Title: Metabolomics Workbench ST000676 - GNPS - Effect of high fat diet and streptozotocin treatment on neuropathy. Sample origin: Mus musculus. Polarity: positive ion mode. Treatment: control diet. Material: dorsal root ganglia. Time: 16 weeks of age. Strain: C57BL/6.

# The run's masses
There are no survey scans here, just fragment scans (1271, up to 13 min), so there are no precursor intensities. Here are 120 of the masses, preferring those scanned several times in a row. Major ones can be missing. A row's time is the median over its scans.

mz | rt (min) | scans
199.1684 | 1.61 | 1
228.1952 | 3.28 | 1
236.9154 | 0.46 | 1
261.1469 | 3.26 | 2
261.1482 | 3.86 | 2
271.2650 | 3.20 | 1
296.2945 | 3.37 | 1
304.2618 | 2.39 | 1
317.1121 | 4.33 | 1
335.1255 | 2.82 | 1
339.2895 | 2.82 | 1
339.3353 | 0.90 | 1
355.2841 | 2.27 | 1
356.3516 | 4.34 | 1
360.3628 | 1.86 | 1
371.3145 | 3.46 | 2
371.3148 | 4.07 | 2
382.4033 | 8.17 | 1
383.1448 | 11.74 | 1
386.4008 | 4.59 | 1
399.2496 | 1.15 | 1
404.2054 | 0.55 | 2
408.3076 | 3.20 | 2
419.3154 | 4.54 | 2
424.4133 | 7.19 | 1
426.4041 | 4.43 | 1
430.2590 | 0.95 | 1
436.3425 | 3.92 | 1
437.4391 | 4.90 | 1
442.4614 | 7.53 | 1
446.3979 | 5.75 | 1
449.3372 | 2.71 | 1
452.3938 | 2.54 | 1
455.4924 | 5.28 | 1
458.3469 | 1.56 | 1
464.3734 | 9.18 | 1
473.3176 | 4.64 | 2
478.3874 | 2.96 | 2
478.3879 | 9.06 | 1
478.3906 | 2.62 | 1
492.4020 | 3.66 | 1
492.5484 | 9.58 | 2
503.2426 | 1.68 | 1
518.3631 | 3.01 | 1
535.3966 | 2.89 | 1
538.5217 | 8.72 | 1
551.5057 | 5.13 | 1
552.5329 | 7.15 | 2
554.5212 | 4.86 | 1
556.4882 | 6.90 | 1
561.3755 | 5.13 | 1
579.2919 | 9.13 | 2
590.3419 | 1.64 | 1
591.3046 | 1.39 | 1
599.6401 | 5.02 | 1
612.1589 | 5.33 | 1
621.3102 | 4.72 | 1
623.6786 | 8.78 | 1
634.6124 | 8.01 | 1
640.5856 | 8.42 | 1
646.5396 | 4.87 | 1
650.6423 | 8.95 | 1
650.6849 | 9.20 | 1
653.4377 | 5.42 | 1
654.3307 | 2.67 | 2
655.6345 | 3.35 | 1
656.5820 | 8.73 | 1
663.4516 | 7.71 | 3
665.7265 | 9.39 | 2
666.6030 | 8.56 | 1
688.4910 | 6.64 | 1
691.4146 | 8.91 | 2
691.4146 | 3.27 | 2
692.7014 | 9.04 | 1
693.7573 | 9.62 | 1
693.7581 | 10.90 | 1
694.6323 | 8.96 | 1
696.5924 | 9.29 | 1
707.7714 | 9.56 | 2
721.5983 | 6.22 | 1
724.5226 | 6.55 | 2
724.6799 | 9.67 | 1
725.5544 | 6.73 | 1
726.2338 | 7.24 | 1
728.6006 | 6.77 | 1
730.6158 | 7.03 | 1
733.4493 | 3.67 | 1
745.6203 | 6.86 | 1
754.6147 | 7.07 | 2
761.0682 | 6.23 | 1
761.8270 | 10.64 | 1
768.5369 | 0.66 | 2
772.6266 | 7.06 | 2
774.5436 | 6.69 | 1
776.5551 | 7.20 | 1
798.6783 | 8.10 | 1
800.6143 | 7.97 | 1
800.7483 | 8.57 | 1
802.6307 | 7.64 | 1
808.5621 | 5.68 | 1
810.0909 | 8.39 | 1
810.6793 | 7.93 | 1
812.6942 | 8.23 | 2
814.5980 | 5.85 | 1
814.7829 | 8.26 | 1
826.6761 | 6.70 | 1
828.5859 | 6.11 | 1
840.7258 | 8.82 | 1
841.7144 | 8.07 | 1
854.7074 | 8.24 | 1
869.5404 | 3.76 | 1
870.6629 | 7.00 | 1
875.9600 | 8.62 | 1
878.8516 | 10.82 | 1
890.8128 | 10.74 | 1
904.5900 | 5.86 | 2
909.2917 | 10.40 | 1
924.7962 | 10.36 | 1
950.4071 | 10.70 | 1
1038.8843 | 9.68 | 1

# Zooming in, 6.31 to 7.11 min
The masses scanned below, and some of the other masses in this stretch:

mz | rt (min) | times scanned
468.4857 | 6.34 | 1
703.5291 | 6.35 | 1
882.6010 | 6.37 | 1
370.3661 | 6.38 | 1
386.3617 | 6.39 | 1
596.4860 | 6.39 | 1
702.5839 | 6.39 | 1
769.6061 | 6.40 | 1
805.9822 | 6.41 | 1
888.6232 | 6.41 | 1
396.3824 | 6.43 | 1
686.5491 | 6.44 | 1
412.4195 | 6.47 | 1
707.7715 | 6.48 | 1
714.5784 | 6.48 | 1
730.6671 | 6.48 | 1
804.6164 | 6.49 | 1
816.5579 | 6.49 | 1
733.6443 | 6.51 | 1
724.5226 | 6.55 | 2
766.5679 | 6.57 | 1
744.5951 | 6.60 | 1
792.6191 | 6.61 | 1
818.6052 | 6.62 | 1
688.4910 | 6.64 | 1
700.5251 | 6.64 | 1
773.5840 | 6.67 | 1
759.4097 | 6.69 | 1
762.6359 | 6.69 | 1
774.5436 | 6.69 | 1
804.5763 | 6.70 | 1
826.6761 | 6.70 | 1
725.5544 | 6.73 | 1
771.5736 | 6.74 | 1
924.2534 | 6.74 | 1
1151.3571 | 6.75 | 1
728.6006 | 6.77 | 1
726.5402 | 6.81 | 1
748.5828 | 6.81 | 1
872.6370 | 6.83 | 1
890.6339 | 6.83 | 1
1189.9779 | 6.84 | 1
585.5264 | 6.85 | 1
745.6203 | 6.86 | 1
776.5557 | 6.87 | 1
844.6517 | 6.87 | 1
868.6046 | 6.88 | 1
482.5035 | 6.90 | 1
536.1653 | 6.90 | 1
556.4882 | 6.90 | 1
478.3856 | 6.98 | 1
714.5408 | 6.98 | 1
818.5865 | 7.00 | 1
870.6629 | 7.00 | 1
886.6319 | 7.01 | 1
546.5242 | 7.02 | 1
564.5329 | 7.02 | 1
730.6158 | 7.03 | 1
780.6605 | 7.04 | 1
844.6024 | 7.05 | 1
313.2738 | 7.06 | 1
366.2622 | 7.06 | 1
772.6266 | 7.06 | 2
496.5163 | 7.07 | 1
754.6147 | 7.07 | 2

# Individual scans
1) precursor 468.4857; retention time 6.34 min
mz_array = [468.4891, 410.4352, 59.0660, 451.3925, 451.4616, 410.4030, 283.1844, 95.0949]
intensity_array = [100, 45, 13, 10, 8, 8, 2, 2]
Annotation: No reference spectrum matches. Tentative formulas, best first: C29H62N3O+ 0.52. The first would be C29H61N3O as [M+H]+. Assuming C29H62N3O+: peaks explained: 451.4616 C29H59N2O+, 410.4352 C27H56NO+. Precursor loses NH3 to 451.4616.

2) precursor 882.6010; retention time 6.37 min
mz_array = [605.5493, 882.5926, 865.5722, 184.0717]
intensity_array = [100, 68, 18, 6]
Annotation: Fragments are those of a phosphatidylinositol. Mass fits PI 36:1, C45H85O13P, as [M+NH4]+. Sum composition; the individual chains are not resolved.
Fragment ions:
- 605.5493 C39H73O4+

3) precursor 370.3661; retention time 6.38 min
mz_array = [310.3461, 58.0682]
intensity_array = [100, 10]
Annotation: Best ion formula, uncertain: C23H48NO2+.
Fragment ions:
- 310.3461 C21H44N+ (C2H4O2 lost)
Candidates for C23H47NO2 [M+H]+, with the chance of each:
- 3-(icosylamino)propanoic acid, CCCCCCCCCCCCCCCCCCCCNCCC(=O)O: 11%
- none of these: 89%

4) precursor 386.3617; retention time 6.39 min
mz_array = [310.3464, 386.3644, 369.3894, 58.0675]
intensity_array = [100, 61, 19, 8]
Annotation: The ion is C23H48NO3+.
Fragment ions:
- 386.3644 C23H48NO3+ precursor
- 310.3464 C21H44N+ (C2H4O3 lost)

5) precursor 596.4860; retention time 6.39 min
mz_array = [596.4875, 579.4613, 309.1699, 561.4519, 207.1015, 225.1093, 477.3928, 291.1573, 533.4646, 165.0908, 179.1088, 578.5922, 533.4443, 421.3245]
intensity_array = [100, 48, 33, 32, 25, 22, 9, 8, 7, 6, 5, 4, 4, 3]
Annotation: Best ion formula, uncertain: C35H66NO6+.
Fragment ions:
- 596.4875 C35H66NO6+ precursor
- 579.4613 C35H63O6+ (NH3 lost)
- 561.4519 C35H61O5+ (H2O + NH3 lost)
- 477.3928 C30H53O4+
- 309.1699 C17H25O5+
- 291.1573 C17H23O4+
- 207.1015 C12H15O3+
- 165.0908 C10H13O2+

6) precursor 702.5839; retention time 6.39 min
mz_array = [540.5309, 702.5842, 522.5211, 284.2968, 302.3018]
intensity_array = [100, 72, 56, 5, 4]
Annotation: Probably HexCer 34:0;O2, C40H79NO8, as [M+H]+.
Fragment ions:
- 702.5842 C40H80NO8+ precursor
- 540.5309 C34H70NO3+
- 522.5211 C34H68NO2+

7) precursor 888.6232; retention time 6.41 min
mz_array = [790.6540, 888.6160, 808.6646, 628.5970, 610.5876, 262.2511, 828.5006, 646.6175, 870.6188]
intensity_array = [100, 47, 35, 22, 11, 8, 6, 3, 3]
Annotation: A weak lead: SHexCer 42:3;O2, C48H89NO11S, [M+H]+.
Fragment ions:
- 888.6160 C48H90NO11S+ precursor
- 808.6646 C48H90NO8+ (SO3 lost)
- 790.6540 C48H88NO7+ (H2O4S lost)
- 262.2511 C18H32N+

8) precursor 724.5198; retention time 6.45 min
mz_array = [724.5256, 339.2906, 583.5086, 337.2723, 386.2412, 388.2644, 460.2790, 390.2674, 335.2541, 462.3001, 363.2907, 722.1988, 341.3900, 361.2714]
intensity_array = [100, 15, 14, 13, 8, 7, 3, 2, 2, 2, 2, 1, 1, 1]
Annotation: A weak lead: PE O-36:5, C41H74NO7P, [M+H]+.
Fragment ions:
- 724.5256 C41H75NO7P+ precursor
- 583.5086 C39H67O3+
- 462.3001 C23H45NO6P+
- 460.2790 C23H43NO6P+
- 388.2644 C27H34NO+
- 363.2907 C23H39O3+
- 361.2714 C23H37O3+
- 339.2906 C21H39O3+
- 337.2723 C21H37O3+

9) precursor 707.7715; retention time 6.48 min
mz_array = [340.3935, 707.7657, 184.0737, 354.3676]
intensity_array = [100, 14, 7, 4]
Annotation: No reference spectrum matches. Tentative formulas, best first: C47H99N2O+ 0.09.

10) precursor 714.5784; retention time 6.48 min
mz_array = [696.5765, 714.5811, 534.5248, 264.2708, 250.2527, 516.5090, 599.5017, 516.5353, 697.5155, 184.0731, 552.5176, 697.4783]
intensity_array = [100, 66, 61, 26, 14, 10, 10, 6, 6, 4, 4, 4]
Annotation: Best ion formula, uncertain: C41H81NO6P+. This ion alone may not settle the call.

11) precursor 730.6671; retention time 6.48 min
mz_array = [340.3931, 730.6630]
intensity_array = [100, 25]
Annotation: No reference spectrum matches. Tentative formulas, best first: C47H88NO4+ 0.69.

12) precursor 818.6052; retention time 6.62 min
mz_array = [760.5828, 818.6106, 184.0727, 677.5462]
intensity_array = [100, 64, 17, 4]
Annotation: Best ion formula, uncertain: C48H85NO7P+. A better scan would help confirm this.

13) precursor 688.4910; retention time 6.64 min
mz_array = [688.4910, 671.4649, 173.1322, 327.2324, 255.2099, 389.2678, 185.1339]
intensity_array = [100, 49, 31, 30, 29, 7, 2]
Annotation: Tentatively CC(C)c1ccc2c(c1)CCC1C(C)(C(=O)OCCOCCOC(=O)C3(C)CCCC4(C)c5ccc(C(C)C)cc5CCC34)CCCC21C (C44H62O5, [M+NH4]+).
Fragment ions:
- 688.4910 C44H66NO5+ precursor
- 671.4649 C44H63O5+ (NH3 lost)
- 389.2678 C24H37O4+
- 327.2324 C22H31O2+
- 255.2099 C19H27+
- 173.1322 C13H17+
Candidates for C44H62O5 [M+NH4]+, with the chance of each:
- CC(C)c1ccc2c(c1)CCC1C(C)(C(=O)OCCOCCOC(=O)C3(C)CCCC4(C)c5ccc(C(C)C)cc5CCC34)CCCC21C: 52%
- CC(C)c1ccc2c(c1)CCC1CC(C)(C(=O)OCCOCCOC(=O)C3(C)CCC4(C)c5ccc(C(C)C)cc5CCC4C3)CCC21C: 10%
- none of these: 38%

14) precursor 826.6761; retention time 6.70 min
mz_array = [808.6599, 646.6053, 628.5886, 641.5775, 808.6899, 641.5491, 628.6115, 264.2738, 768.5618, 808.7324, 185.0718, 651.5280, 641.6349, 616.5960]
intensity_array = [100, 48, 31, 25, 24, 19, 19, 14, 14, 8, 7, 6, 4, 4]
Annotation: Likely formula C48H91NO9 ([M+H]+, ion C48H92NO9+). Likely class: Sphingolipids.
Fragment ions:
- 808.6599 C48H90NO8+ (H2O lost)
- 646.6053 C46H78O+•
- 628.6115 C43H80O2+•
- 628.5886 C38H78NO5+

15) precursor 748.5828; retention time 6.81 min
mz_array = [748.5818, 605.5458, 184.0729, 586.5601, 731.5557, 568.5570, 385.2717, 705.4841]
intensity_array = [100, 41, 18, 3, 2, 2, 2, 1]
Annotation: Probably PC 33:0, C41H82NO8P, as [M+H]+. A better scan would help confirm this.
Fragment ions:
- 748.5818 C41H83NO8P+ precursor
- 731.5557 C41H80O8P+ (NH3 lost)
- 605.5458 C39H73O4+
- 184.0729 C5H15NO4P+

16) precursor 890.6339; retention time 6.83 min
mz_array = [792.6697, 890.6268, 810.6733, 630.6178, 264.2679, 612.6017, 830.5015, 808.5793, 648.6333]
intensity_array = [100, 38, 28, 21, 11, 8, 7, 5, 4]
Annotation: A weak lead: SHexCer 42:2;O2, C48H91NO11S, [M+H]+.
Fragment ions:
- 808.5793 C46H82NO8S+
- 792.6697 C48H90NO7+ (H2O4S lost)
- 630.6178 C42H80NO2+
- 264.2679 C18H34N+

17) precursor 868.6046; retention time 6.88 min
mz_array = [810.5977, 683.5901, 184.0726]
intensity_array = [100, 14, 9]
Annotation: Likely formula C48H86NO10P ([M+H]+, ion C48H87NO10P+). A better scan would help confirm this.
Fragment ions:
- 810.5977 C46H85NO8P+ (C2H2O2 lost)
- 184.0726 C5H15NO4P+

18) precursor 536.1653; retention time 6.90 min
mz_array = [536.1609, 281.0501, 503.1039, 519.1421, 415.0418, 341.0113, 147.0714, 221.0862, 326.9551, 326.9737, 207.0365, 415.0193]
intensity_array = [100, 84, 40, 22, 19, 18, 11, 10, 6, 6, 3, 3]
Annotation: Reads as siloxane background ion.

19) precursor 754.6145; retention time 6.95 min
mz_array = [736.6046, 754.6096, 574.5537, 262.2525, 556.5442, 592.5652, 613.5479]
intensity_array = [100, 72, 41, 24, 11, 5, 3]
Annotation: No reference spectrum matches. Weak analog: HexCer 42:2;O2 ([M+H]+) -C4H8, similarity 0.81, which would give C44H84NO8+. No confident formula. Precursor loses H2O to 736.6046, C6H12O6 to 574.5537.

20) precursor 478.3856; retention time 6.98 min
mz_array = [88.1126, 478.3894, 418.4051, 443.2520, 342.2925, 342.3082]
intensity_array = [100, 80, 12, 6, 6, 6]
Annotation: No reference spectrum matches. Tentative formulas, best first: C29H52NO4+ 0.17. Fragments with one fitting formula: 88.1126 C5H14N+.

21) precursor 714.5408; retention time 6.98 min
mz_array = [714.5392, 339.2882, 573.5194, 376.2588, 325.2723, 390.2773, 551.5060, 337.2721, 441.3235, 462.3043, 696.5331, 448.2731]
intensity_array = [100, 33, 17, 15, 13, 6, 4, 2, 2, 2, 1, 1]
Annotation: Best ion formula, uncertain: C40H77NO7P+.
Fragment ions:
- 714.5392 C40H77NO7P+ precursor
- 696.5331 C40H75NO6P+ (H2O lost)
- 376.2588 C19H39NO4P+
- 339.2882 C21H39O3+
- 337.2721 C21H37O3+
- 325.2723 C20H37O3+

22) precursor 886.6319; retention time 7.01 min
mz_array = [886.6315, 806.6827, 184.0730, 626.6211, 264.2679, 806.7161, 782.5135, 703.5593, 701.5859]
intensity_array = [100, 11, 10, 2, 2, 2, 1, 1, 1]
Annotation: Fragments are those of a phosphatidylcholine. Mass fits PC 44:8, C52H88NO8P, as [M+H]+.
Fragment ions:
- 886.6315 C52H89NO8P+ precursor
- 626.6211 C43H80NO+
- 264.2679 C18H34N+
- 184.0730 C5H15NO4P+

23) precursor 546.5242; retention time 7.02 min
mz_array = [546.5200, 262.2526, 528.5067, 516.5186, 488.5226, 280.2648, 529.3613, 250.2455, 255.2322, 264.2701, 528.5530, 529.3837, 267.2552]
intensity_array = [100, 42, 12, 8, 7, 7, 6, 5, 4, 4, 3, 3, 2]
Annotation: Best ion formula, uncertain: C36H68NO2+. This ion alone may not settle the call.
Fragment ions:
- 546.5200 C36H68NO2+ precursor
- 280.2648 C18H34NO+
- 264.2701 C18H34N+
- 262.2526 C18H32N+
- 255.2322 C16H31O2+

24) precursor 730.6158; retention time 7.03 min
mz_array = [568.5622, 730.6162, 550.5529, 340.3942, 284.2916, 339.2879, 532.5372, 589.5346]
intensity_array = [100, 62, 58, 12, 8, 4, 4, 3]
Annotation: Probably HexCer 36:0;O2, C42H83NO8, as [M+H]+.
Fragment ions:
- 730.6162 C42H84NO8+ precursor
- 568.5622 C36H74NO3+
- 550.5529 C36H72NO2+
- 340.3942 C23H50N+

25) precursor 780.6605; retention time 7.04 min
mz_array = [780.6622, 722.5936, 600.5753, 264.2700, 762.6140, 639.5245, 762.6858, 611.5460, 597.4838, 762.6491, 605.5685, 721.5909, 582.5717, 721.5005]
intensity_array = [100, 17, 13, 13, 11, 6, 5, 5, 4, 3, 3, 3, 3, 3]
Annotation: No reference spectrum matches. No confident formula. Precursor loses H2O to 762.6491, C3H9N to 721.5909.

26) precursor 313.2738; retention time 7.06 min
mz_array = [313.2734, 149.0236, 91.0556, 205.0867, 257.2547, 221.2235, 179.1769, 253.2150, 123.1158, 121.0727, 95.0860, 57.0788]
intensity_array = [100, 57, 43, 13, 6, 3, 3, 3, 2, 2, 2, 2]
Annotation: Best ion formula, uncertain: C19H37O3+. Possibly formed in the source.

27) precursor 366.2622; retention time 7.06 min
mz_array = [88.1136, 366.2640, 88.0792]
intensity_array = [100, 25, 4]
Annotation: Best ion formula, uncertain: C21H36NO4+. A better scan would help confirm this. Much of the strong signal is not assigned to this ion.

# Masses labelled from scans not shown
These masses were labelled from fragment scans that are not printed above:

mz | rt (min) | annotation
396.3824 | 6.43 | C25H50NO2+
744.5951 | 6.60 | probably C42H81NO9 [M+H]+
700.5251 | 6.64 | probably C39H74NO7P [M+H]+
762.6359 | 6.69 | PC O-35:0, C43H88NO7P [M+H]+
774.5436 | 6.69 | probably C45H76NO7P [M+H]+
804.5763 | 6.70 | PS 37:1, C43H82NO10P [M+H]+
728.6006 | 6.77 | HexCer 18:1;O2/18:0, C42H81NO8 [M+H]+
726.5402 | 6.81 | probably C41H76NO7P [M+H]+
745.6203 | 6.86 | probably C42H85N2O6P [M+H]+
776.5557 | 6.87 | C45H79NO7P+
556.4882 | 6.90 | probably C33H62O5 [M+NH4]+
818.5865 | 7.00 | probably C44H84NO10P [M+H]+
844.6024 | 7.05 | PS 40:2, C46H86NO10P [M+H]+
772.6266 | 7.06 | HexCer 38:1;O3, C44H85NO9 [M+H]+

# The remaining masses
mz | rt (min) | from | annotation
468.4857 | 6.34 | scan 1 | unlabelled
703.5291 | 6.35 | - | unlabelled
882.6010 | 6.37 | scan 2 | PI 36:1, C45H85O13P [M+NH4]+
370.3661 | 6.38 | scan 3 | tentatively C23H48NO2+
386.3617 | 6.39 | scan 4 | C23H48NO3+
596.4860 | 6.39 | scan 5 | tentatively C35H66NO6+
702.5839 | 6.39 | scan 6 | likely HexCer 34:0;O2, C40H79NO8 [M+H]+
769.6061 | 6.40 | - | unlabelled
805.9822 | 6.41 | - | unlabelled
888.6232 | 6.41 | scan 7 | tentatively SHexCer 42:3;O2, C48H89NO11S [M+H]+
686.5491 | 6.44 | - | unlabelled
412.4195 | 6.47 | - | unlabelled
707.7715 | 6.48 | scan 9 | unlabelled
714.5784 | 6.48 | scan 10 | tentatively C41H81NO6P+
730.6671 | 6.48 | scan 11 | unlabelled
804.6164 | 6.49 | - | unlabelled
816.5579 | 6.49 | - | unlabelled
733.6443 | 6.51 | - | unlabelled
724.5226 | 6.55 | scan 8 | tentatively PE O-36:5, C41H74NO7P [M+H]+
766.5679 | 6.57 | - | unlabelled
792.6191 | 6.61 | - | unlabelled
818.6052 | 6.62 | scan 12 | tentatively C48H85NO7P+
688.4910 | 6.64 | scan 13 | tentatively CC(C)c1ccc2c(c1)CCC1C(C)(C(=O)OCCOCCOC(=O)C3(C)CCCC4(C)c5ccc(C(C)C)cc5CCC34)CCCC21C, C44H62O5 [M+NH4]+, usually a lab contaminant
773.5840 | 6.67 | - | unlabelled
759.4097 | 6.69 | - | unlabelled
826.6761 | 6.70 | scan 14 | probably C48H91NO9 [M+H]+
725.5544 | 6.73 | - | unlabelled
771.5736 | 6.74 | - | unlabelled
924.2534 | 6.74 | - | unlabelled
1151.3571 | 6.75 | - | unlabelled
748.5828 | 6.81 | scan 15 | likely PC 33:0, C41H82NO8P [M+H]+
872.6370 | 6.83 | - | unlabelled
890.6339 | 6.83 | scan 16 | tentatively SHexCer 42:2;O2, C48H91NO11S [M+H]+
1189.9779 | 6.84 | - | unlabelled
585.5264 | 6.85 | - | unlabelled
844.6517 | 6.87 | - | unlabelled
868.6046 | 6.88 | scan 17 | probably C48H86NO10P [M+H]+
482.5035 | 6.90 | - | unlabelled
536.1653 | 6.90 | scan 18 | probably a siloxane background ion
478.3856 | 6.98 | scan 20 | unlabelled
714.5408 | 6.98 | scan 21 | tentatively C40H77NO7P+
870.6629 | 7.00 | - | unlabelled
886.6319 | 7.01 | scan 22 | PC 44:8, C52H88NO8P [M+H]+
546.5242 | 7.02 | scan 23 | tentatively C36H68NO2+
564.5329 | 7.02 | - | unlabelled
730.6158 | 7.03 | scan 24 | likely HexCer 36:0;O2, C42H83NO8 [M+H]+
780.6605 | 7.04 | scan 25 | unlabelled
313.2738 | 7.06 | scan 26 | tentatively C19H37O3+
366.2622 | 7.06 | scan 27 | tentatively C21H36NO4+ (the spectrum may be mixed)
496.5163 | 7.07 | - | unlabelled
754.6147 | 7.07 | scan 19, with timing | probably [M+H-H2O]+ of the molecule that gives 772.6266 (HexCer 38:1;O3)

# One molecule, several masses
- At 7.06 min, 2 masses probably come from one molecule, HexCer 38:1;O3 (C44H85NO9): 772.6266 [M+H]+ and 754.6147 [M+H-H2O]+.